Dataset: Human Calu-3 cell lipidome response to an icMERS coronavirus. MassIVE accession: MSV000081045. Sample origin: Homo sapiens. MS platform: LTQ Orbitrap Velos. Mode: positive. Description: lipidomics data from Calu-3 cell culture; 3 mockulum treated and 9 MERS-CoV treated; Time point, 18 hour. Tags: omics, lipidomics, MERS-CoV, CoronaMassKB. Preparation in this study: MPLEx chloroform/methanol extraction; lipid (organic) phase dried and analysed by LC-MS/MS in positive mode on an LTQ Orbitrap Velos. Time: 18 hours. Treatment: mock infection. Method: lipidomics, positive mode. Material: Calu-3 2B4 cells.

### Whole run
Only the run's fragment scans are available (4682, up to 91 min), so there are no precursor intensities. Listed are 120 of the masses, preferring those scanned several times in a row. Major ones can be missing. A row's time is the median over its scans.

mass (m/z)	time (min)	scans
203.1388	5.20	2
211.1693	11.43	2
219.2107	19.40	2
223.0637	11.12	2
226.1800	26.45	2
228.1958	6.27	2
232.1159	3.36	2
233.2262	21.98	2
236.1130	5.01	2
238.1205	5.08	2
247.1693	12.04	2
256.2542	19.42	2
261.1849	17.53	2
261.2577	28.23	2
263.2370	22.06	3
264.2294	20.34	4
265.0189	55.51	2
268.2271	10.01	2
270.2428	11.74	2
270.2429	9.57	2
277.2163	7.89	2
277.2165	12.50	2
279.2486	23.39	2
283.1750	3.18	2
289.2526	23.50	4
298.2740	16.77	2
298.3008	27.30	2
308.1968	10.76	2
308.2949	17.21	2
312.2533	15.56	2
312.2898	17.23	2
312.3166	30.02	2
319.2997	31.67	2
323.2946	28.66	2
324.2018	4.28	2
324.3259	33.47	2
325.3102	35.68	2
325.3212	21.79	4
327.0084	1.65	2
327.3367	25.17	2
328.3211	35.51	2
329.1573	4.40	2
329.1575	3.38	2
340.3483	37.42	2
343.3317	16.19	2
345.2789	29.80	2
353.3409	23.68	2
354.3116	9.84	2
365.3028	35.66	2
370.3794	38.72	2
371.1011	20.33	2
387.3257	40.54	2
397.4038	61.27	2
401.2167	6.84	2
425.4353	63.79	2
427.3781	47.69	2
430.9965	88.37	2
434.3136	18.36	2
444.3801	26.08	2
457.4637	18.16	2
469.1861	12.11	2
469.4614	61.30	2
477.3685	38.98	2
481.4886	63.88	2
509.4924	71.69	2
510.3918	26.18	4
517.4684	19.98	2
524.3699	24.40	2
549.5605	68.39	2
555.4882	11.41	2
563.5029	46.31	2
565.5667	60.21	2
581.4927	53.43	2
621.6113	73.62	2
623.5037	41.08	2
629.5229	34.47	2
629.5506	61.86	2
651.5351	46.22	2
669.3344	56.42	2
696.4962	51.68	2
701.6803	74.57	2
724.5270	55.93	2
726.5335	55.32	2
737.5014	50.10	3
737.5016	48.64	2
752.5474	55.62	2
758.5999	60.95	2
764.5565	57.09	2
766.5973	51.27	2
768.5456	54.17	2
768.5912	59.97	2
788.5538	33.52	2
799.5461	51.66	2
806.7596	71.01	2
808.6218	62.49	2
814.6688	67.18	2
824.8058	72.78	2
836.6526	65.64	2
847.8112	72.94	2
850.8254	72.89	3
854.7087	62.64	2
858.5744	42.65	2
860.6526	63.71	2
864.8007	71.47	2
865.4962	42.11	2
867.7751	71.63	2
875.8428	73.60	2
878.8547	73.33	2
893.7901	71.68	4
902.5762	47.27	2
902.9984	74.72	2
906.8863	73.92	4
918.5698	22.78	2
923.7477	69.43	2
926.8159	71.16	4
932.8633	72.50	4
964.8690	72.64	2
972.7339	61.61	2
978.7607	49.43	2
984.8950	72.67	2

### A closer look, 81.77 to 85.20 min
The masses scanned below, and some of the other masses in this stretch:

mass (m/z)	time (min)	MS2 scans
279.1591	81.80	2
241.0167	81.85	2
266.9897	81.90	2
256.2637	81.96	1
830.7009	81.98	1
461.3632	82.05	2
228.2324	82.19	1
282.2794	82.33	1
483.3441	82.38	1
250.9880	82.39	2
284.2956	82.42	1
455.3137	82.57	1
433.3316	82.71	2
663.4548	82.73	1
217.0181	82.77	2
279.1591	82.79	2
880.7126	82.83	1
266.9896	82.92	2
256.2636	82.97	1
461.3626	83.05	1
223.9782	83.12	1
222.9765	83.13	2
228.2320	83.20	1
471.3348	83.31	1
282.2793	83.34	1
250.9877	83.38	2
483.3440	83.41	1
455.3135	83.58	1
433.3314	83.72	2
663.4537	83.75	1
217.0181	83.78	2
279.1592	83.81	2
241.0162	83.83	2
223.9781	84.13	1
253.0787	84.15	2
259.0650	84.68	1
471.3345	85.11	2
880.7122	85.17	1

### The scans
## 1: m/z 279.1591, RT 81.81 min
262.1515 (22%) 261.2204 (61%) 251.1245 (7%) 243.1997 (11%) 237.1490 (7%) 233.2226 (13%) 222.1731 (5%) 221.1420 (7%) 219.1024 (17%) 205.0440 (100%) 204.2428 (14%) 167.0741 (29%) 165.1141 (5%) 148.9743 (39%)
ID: Tentative composition C16H23O4+. Much of the strong signal is not assigned to this ion.

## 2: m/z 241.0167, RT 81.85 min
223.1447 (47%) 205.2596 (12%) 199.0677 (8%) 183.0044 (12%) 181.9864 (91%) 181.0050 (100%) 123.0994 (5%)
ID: Likely inorganic or metal-containing ion. This scan alone may not settle the call. Estimated probability 0.78.

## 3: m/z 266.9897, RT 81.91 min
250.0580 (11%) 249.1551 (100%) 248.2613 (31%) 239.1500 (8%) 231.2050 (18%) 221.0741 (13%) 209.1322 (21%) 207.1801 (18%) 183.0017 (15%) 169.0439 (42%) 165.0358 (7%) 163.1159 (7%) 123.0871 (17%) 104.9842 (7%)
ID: Likely inorganic or metal-containing ion. This scan alone may not settle the call. Estimated probability 0.78.

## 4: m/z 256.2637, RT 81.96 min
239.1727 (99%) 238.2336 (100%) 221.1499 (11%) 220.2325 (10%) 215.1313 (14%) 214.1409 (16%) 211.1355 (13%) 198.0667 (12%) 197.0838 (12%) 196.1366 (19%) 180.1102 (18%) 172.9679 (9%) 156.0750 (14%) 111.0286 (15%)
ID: Tentative composition C16H34NO+. This scan alone may not settle the call.

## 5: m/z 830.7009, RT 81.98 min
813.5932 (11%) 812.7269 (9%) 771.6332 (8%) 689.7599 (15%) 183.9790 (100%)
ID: Tentative composition C48H97NO7P+. This scan alone may not settle the call.

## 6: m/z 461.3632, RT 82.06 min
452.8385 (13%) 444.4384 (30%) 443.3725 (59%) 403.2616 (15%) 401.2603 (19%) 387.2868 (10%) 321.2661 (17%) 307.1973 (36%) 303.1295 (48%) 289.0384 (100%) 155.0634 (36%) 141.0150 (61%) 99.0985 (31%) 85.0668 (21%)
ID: Tentative composition C29H49O4+. This scan alone may not settle the call. Much of the strong signal is not assigned to this ion.

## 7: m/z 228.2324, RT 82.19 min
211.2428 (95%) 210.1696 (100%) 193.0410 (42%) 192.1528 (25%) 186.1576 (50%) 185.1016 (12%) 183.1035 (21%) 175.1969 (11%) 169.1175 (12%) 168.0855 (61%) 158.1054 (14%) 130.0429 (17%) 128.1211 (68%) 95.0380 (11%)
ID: Tentative composition C14H30NO+. This scan alone may not settle the call. Much of the strong signal is not assigned to this ion.

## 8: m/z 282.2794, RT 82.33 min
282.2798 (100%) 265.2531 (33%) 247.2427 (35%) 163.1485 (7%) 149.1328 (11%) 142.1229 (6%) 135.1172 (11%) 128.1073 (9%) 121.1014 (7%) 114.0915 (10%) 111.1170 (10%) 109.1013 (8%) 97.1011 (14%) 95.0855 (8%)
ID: A weak lead: FA 18:1 amide, C18H35NO, [M+H]+. Estimated probability 0.61.
Peak assignments: 95.0855: C7H11+; 97.1011: C7H13+; 109.1013: C8H13+; 111.1170: C8H15+; 114.0915: C6H12NO+; 121.1014: C9H13+; 128.1073: C7H14NO+; 135.1172: C10H15+; 142.1229: C8H16NO+; 149.1328: C11H17+; 247.2427: C18H31+; 265.2531: C18H33O+; 282.2798: C18H36NO+ precursor

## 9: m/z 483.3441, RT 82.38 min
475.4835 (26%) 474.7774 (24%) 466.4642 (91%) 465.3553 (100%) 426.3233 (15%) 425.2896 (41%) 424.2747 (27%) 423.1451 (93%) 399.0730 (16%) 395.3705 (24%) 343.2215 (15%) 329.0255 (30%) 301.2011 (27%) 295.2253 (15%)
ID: Tentative composition C29H48NaO4+. Another ion of the same compound would help confirm this.

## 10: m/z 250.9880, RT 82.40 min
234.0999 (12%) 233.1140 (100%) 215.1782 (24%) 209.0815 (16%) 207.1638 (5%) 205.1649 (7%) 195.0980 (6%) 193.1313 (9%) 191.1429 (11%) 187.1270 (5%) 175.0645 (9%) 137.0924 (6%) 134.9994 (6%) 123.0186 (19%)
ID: Likely inorganic or metal-containing ion. This scan alone may not settle the call. Estimated probability 0.78.

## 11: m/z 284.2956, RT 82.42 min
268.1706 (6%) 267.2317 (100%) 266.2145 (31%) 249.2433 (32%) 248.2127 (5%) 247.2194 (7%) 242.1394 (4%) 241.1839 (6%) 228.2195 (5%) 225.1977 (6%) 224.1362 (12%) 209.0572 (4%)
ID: Tentative composition C18H38NO+. This scan alone may not settle the call. Much of the strong signal is not assigned to this ion.

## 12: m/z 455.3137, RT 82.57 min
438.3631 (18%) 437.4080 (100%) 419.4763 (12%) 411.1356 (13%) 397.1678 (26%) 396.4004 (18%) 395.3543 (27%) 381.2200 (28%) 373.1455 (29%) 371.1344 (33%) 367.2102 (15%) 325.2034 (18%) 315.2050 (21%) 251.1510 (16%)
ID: Tentative composition C27H44NaO4+. Another ion of the same compound would help confirm this.

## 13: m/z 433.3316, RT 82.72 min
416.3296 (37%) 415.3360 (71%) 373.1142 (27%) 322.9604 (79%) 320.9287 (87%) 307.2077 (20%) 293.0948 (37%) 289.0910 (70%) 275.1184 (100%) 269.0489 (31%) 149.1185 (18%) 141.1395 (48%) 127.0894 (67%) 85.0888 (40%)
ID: Tentative composition C27H45O4+. This scan alone may not settle the call. Much of the strong signal is not assigned to this ion.

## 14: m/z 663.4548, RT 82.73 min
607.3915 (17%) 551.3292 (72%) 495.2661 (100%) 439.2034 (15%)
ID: [M+H]+ of C42H63O4P; best candidate, uncertain: Tris(2,4-di-tert-butylphenyl)phosphate, CC(C)(C)c1ccc(OP(=O)(Oc2ccc(C(C)(C)C)cc2C(C)(C)C)Oc2ccc(C(C)(C)C)cc2C(C)(C)C)c(C(C)(C)C)c1. Estimated probability 0.54. Likely class: Organic phosphoric acids and derivatives.
Peak assignments: 439.2034: C26H32O4P+; 495.2661: C30H40O4P+; 551.3292: C34H48O4P+; 607.3915: C38H56O4P+
Candidates for C42H63O4P [M+H]+, with the chance of each: 0.54 Tris(2,4-di-tert-butylphenyl)phosphate, CC(C)(C)c1ccc(OP(=O)(Oc2ccc(C(C)(C)C)cc2C(C)(C)C)Oc2ccc(C(C)(C)C)cc2C(C)(C)C)c(C(C)(C)C)c1; 0.04 tris(3,5-ditert-butylphenyl) phosphate, CC(C)(C)c1cc(OP(=O)(Oc2cc(C(C)(C)C)cc(C(C)(C)C)c2)Oc2cc(C(C)(C)C)cc(C(C)(C)C)c2)cc(C(C)(C)C)c1; 0.42 other

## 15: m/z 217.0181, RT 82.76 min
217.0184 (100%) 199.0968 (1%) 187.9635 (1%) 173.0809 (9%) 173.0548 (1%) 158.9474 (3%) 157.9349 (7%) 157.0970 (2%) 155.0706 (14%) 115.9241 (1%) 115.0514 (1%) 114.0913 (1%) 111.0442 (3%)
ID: Low-mass fragments fit 111.0442 C6H7O2+. No confident formula. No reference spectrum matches.

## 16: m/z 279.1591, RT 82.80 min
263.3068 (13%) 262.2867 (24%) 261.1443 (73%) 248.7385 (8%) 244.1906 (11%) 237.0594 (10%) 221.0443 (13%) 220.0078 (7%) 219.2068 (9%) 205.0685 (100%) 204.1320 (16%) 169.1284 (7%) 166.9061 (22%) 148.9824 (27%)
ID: Tentative composition C16H23O4+. Much of the strong signal is not assigned to this ion.

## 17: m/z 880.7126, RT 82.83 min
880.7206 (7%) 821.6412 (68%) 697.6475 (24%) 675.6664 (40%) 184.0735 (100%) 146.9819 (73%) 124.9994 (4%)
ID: Tentative composition C50H100NNaO7P+. Estimated probability 0.75. Likely class: Glycerophospholipids.
Peak assignments: 146.9819: C2H5NaO4P+; 675.6664: C45H87O3+; 821.6412: C47H91NaO7P+; 880.7206: C50H100NNaO7P+ precursor

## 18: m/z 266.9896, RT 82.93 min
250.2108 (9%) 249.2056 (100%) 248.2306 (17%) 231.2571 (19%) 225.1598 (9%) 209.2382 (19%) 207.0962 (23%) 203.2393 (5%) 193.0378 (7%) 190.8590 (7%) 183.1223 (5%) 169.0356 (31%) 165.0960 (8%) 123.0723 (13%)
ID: Likely inorganic or metal-containing ion. This scan alone may not settle the call. Estimated probability 0.78.

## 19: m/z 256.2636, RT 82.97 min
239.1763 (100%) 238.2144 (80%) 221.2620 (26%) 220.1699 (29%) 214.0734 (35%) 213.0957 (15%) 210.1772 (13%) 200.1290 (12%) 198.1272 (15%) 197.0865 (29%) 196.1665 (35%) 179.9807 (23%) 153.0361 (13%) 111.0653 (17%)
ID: Tentative composition C16H34NO+. Much of the strong signal is not assigned to this ion.

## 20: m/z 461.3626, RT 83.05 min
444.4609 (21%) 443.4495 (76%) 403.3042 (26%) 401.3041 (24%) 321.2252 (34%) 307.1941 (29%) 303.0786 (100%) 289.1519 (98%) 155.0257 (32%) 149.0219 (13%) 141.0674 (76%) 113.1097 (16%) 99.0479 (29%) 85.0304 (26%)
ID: Tentative composition C29H49O4+. This scan alone may not settle the call. Much of the strong signal is not assigned to this ion.

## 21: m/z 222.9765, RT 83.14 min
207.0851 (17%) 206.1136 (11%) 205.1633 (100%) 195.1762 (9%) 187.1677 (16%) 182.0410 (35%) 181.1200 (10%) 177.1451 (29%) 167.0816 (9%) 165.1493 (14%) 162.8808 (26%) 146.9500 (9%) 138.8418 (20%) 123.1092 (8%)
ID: Likely inorganic or metal-containing ion. This scan alone may not settle the call. Estimated probability 0.78.

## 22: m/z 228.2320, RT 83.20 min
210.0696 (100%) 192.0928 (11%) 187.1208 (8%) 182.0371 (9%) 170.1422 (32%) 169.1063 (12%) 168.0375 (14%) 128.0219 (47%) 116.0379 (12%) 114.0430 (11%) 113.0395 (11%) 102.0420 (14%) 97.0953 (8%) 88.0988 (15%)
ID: Tentative composition C14H30NO+. This scan alone may not settle the call. Much of the strong signal is not assigned to this ion.

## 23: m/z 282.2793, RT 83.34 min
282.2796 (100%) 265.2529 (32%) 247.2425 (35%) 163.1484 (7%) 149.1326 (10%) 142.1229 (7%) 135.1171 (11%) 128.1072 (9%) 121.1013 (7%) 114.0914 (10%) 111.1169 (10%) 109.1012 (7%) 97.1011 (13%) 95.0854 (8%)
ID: A weak lead: FA 18:1 amide, C18H35NO, [M+H]+. Estimated probability 0.61.
Peak assignments: 95.0854: C7H11+; 97.1011: C7H13+; 109.1012: C8H13+; 111.1169: C8H15+; 114.0914: C6H12NO+; 121.1013: C9H13+; 128.1072: C7H14NO+; 135.1171: C10H15+; 142.1229: C8H16NO+; 149.1326: C11H17+; 247.2425: C18H31+; 265.2529: C18H33O+; 282.2796: C18H36NO+ precursor

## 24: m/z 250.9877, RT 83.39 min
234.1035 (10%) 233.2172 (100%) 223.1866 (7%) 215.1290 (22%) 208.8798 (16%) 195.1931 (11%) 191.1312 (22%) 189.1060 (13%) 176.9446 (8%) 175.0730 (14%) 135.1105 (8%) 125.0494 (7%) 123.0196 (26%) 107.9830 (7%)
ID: Likely inorganic or metal-containing ion. This scan alone may not settle the call. Estimated probability 0.78.

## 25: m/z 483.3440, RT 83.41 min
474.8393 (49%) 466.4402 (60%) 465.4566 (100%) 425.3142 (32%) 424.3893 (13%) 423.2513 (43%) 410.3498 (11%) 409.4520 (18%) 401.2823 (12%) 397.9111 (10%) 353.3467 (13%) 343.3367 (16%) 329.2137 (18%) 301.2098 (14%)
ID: Tentative composition C29H48NaO4+. Another ion of the same compound would help confirm this.

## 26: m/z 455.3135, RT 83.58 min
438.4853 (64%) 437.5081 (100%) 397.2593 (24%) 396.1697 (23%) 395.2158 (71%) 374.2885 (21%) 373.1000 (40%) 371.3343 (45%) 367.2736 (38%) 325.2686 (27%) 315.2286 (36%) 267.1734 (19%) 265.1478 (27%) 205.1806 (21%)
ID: Tentative composition C27H44NaO4+. Another ion of the same compound would help confirm this.

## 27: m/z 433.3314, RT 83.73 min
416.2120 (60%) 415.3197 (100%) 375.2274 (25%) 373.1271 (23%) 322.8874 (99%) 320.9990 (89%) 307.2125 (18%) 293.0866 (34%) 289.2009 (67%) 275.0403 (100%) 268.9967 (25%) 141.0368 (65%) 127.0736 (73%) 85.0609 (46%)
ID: Tentative composition C27H45O4+. Much of the strong signal is not assigned to this ion.

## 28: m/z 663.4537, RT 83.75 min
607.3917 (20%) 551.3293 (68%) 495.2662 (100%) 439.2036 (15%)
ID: [M+H]+ of C42H63O4P; best candidate, uncertain: Tris(2,4-di-tert-butylphenyl)phosphate, CC(C)(C)c1ccc(OP(=O)(Oc2ccc(C(C)(C)C)cc2C(C)(C)C)Oc2ccc(C(C)(C)C)cc2C(C)(C)C)c(C(C)(C)C)c1. Estimated probability 0.54. Likely class: Organic phosphoric acids and derivatives.
Peak assignments: 439.2036: C26H32O4P+; 495.2662: C30H40O4P+; 551.3293: C34H48O4P+; 607.3917: C38H56O4P+
Candidates for C42H63O4P [M+H]+, with the chance of each: 0.54 Tris(2,4-di-tert-butylphenyl)phosphate, CC(C)(C)c1ccc(OP(=O)(Oc2ccc(C(C)(C)C)cc2C(C)(C)C)Oc2ccc(C(C)(C)C)cc2C(C)(C)C)c(C(C)(C)C)c1; 0.04 tris(3,5-ditert-butylphenyl) phosphate, CC(C)(C)c1cc(OP(=O)(Oc2cc(C(C)(C)C)cc(C(C)(C)C)c2)Oc2cc(C(C)(C)C)cc(C(C)(C)C)c2)cc(C(C)(C)C)c1; 0.42 other

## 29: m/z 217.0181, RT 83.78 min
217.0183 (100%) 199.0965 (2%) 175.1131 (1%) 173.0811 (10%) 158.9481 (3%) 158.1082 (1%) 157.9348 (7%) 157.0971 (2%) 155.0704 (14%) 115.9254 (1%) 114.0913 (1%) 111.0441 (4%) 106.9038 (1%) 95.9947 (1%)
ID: Low-mass fragments fit 111.0441 C6H7O2+. No confident formula. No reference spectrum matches.

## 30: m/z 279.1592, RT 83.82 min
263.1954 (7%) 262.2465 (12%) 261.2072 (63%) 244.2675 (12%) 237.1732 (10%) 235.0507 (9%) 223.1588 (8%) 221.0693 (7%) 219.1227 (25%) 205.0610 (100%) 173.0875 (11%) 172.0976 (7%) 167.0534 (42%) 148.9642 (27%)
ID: Composition C16H23O4+; not identified further. This scan alone may not settle the call. Much of the strong signal is not assigned to this ion.

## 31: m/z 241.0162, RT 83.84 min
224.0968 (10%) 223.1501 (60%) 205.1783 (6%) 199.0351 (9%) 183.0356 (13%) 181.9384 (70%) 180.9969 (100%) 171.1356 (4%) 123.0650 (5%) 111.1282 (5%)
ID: Likely inorganic or metal-containing ion. This scan alone may not settle the call. Estimated probability 0.78.

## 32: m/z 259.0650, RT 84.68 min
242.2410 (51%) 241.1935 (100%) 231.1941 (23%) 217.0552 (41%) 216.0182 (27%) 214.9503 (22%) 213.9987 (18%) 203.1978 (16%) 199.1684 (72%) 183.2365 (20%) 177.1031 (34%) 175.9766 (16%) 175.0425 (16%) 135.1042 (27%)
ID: Neutral losses: C2H2O to 217.0552. No confident formula. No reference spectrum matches.

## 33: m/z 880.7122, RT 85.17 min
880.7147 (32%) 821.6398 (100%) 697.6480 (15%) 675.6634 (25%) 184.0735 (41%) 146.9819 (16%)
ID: Probably PC O-42:1, C50H100NO7P, as [M+Na]+. Estimated probability 0.74.
Peak assignments: 146.9819: C2H5NaO4P+; 821.6398: C47H91NaO7P+; 880.7147: C50H100NNaO7P+ precursor

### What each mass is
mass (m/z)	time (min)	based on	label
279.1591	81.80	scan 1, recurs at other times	tentatively C16H23O4+ (the spectrum may be mixed) (perhaps background, or a peak's tail)
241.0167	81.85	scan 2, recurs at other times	probably an inorganic or metal-containing ion (perhaps background, or a peak's tail)
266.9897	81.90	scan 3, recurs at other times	probably an inorganic or metal-containing ion (perhaps background, or a peak's tail)
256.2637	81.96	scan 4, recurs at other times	tentatively C16H34NO+ (perhaps background, or a peak's tail)
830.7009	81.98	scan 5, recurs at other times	tentatively C48H97NO7P+ (perhaps background, or a peak's tail)
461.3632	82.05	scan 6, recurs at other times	tentatively C29H49O4+ (the spectrum may be mixed) (perhaps background, or a peak's tail)
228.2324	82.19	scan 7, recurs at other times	tentatively C14H30NO+ (the spectrum may be mixed) (perhaps background, or a peak's tail)
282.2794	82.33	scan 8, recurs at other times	tentatively FA 18:1 amide, C18H35NO [M+H]+, usually a lab contaminant (perhaps background, or a peak's tail)
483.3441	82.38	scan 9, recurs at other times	tentatively C29H48NaO4+ (perhaps background, or a peak's tail)
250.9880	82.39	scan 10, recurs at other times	probably an inorganic or metal-containing ion (perhaps background, or a peak's tail)
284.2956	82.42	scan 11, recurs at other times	tentatively C18H38NO+ (the spectrum may be mixed) (perhaps background, or a peak's tail)
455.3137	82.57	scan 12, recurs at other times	tentatively C27H44NaO4+ (perhaps background, or a peak's tail)
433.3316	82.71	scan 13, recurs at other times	tentatively C27H45O4+ (the spectrum may be mixed) (perhaps background, or a peak's tail)
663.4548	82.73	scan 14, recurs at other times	tentatively Tris(2,4-di-tert-butylphenyl)phosphate, C42H63O4P [M+H]+, usually a lab contaminant (perhaps background, or a peak's tail)
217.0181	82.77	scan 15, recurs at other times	unlabelled (perhaps background, or a peak's tail)
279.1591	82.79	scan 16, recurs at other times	tentatively C16H23O4+ (the spectrum may be mixed) (perhaps background, or a peak's tail)
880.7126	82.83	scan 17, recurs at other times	tentatively C50H100NNaO7P+ (perhaps background, or a peak's tail)
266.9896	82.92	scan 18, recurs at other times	probably an inorganic or metal-containing ion (perhaps background, or a peak's tail)
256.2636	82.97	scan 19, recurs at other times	tentatively C16H34NO+ (the spectrum may be mixed) (perhaps background, or a peak's tail)
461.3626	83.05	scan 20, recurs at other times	tentatively C29H49O4+ (the spectrum may be mixed) (perhaps background, or a peak's tail)
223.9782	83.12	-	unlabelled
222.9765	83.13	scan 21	probably an inorganic or metal-containing ion
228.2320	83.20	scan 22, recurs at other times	tentatively C14H30NO+ (the spectrum may be mixed) (perhaps background, or a peak's tail)
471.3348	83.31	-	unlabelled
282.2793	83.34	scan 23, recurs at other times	tentatively FA 18:1 amide, C18H35NO [M+H]+, usually a lab contaminant (perhaps background, or a peak's tail)
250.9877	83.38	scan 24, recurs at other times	probably an inorganic or metal-containing ion (perhaps background, or a peak's tail)
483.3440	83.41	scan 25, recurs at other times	tentatively C29H48NaO4+ (perhaps background, or a peak's tail)
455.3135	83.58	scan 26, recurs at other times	tentatively C27H44NaO4+ (perhaps background, or a peak's tail)
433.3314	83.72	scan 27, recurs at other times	tentatively C27H45O4+ (the spectrum may be mixed) (perhaps background, or a peak's tail)
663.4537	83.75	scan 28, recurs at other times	tentatively Tris(2,4-di-tert-butylphenyl)phosphate, C42H63O4P [M+H]+, usually a lab contaminant (perhaps background, or a peak's tail)
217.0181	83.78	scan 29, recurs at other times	unlabelled (perhaps background, or a peak's tail)
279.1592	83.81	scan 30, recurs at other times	probably C16H23O4+ (the spectrum may be mixed) (perhaps background, or a peak's tail)
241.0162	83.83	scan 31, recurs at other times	probably an inorganic or metal-containing ion (perhaps background, or a peak's tail)
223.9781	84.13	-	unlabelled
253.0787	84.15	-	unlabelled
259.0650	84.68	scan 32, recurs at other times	unlabelled (perhaps background, or a peak's tail)
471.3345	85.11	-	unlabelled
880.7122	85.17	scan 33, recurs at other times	likely PC O-42:1, C50H100NO7P [M+Na]+ (perhaps background, or a peak's tail)